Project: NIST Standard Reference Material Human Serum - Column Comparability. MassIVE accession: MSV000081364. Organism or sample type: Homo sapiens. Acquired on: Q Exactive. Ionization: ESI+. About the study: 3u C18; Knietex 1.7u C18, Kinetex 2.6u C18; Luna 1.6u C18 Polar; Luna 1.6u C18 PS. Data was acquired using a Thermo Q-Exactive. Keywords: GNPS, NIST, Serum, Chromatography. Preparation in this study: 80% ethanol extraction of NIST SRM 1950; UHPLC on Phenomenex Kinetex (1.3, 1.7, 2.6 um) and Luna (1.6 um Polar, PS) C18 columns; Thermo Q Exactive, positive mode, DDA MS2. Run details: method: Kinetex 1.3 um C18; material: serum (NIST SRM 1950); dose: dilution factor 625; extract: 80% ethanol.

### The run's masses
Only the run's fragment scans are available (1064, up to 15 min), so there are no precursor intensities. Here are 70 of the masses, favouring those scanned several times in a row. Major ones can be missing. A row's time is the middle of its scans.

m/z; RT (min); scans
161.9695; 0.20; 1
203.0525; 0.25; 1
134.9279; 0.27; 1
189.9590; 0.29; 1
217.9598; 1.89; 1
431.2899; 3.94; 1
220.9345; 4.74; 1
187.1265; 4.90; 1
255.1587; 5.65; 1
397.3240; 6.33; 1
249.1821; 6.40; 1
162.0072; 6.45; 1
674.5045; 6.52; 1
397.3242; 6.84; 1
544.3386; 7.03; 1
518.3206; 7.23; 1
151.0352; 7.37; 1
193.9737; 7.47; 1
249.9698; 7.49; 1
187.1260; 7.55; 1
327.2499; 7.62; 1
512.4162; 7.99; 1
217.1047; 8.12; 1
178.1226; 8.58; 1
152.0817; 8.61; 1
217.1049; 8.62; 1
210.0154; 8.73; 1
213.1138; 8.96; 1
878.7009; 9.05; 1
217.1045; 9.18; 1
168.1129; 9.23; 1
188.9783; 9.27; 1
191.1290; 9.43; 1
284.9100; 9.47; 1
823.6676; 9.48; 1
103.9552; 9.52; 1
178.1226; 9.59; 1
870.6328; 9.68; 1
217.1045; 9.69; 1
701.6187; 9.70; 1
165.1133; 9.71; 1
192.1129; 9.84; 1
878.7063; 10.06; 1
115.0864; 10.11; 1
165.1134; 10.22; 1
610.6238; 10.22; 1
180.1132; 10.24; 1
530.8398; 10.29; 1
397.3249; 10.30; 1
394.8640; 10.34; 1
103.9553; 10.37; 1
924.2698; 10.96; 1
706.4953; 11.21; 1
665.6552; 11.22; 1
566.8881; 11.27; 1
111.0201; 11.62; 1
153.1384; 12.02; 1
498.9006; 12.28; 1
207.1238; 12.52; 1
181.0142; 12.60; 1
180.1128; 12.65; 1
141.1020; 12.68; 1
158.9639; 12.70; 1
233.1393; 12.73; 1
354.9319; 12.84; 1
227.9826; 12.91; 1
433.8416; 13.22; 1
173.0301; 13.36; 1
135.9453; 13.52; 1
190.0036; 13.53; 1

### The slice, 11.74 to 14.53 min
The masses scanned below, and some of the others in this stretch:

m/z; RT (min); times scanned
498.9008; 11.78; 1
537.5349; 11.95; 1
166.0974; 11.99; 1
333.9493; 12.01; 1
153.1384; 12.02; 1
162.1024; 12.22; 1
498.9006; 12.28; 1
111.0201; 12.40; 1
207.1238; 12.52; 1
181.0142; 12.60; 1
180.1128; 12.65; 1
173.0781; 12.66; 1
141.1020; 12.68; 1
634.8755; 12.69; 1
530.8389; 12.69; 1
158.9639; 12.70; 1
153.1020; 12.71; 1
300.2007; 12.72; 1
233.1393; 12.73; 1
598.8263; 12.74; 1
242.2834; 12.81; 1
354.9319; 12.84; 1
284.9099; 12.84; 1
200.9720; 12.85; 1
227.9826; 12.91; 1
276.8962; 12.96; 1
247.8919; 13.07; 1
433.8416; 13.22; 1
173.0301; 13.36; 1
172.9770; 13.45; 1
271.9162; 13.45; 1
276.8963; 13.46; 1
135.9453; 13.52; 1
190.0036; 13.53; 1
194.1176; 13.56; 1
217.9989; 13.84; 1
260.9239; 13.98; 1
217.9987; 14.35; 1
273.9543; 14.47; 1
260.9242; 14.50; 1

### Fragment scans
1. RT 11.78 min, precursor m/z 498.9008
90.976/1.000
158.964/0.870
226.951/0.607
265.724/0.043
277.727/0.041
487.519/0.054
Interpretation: Reads as salt cluster ion.

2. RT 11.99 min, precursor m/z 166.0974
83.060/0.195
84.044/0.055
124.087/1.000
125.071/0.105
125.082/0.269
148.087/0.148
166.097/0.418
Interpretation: Ion formula C8H12N3O+; adduct and structure open.

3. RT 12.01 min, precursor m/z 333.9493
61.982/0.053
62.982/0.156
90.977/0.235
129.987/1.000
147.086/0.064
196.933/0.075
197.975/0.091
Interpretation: Reads as inorganic or metal-containing ion.

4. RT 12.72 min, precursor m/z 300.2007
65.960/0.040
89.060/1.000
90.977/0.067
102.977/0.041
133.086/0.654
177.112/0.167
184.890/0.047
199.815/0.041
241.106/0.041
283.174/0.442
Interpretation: Hexaethylene glycol, OCCOCCOCCOCCOCCOCCO or a close isomer (C12H26O7, [M+NH4]+). Class: Organooxygen compounds.
Candidates for C12H26O7 [M+NH4]+, with the chance of each: Hexaethylene glycol, OCCOCCOCCOCCOCCOCCO (0.46); none of these (0.54)

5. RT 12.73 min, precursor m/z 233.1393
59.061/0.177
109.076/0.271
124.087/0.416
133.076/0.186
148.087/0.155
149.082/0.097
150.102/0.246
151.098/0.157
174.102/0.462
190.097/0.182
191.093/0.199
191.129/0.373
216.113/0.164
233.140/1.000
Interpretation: Losses from the precursor: NH3 to 216.113, C2H2O to 191.129, C3H6 to 191.093. Assigned product ions: 191.129 C10H15N4+, 191.093 C9H11N4O+, 174.102 C10H12N3+, 150.102 C8H12N3+, 124.087 C6H10N3+, 109.076 C6H9N2+. Tentative composition C12H17N4O+.

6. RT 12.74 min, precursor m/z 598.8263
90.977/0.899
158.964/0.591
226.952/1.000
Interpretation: Reads as inorganic or metal-containing ion.

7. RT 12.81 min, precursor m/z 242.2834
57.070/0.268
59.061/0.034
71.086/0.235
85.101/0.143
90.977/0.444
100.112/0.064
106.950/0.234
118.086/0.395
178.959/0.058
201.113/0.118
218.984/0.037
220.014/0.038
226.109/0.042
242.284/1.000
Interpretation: Tentative composition C16H36N+.

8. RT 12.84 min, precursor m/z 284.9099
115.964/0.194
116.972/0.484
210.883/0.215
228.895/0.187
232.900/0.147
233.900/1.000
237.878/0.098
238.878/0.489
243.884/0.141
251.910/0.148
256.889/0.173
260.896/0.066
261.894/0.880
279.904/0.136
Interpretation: Reads as inorganic or metal-containing ion.

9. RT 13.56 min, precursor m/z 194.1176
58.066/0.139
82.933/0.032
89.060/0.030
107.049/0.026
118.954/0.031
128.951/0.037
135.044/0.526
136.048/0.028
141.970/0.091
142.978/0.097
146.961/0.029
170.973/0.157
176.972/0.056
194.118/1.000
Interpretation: Fragments: 135.044 C8H7O2+, 58.066 C3H8N+. Ion formula C11H16NO2+; adduct and structure open.
Candidates, with the chance of each: 4-[2-(methylamino)propyl]benzoic acid, CNC(C)Cc1ccc(C(=O)O)cc1 as [M+H]+ (0.06); 3,4-Methylenedioxy-N-methylamphetamine (MDMA), CNC(C)Cc1ccc2c(c1)OCO2 as [M+H]+ (0.06); (4-carboxyphenyl)methyl-trimethylazanium, C[N+](C)(C)Cc1ccc(C(=O)O)cc1 as [M]+ (0.05); none of these (0.83)

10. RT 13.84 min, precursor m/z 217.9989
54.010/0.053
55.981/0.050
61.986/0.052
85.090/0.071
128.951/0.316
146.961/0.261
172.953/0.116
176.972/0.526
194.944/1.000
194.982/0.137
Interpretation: Reads as inorganic or metal-containing ion.

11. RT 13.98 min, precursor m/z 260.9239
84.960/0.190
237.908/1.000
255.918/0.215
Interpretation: Reads as inorganic or metal-containing ion.

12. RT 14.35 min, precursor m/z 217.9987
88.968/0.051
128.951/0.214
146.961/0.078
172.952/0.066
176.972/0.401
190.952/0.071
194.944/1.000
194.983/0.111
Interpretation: Reads as inorganic or metal-containing ion.

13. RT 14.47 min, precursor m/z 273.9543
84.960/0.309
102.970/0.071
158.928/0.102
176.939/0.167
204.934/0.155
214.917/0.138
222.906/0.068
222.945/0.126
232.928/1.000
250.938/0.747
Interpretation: Reads as inorganic or metal-containing ion.

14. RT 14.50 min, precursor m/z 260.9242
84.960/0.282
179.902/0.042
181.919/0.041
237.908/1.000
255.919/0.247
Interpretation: Reads as inorganic or metal-containing ion.

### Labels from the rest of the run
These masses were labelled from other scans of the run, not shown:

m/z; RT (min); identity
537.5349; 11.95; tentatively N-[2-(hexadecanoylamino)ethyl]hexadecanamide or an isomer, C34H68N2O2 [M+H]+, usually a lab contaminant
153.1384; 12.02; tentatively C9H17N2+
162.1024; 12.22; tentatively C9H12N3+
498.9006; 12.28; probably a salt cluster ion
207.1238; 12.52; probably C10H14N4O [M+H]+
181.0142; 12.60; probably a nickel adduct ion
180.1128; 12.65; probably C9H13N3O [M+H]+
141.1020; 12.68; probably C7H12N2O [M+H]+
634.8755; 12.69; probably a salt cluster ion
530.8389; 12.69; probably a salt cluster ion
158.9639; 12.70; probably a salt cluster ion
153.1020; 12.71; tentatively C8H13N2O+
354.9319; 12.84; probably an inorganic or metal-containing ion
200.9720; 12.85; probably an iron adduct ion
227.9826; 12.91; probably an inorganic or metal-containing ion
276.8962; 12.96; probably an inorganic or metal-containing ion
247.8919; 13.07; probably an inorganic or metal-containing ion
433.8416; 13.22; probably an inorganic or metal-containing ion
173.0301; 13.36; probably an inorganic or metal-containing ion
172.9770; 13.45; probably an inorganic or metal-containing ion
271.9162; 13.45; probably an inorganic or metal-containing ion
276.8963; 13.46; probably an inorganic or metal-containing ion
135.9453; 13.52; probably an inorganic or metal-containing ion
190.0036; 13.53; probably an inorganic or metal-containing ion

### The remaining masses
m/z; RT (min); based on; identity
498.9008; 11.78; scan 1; probably a salt cluster ion
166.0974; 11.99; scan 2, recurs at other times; C8H12N3O+ (perhaps background, or a peak's tail)
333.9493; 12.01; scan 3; probably an inorganic or metal-containing ion
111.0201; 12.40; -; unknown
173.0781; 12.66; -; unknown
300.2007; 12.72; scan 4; Hexaethylene glycol or an isomer, C12H26O7 [M+NH4]+, usually a lab contaminant
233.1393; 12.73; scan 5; tentatively C12H17N4O+
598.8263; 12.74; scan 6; probably an inorganic or metal-containing ion
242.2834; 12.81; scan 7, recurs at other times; tentatively C16H36N+ (perhaps background, or a peak's tail)
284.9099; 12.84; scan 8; probably an inorganic or metal-containing ion
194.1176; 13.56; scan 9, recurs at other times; C11H16NO2+ (perhaps background, or a peak's tail)
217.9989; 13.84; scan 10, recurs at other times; probably an inorganic or metal-containing ion (perhaps background, or a peak's tail)
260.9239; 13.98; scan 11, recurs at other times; probably an inorganic or metal-containing ion (perhaps background, or a peak's tail)
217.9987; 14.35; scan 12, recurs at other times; probably an inorganic or metal-containing ion (perhaps background, or a peak's tail)
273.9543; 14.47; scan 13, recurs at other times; probably an inorganic or metal-containing ion (perhaps background, or a peak's tail)
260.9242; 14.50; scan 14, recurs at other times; probably an inorganic or metal-containing ion (perhaps background, or a peak's tail)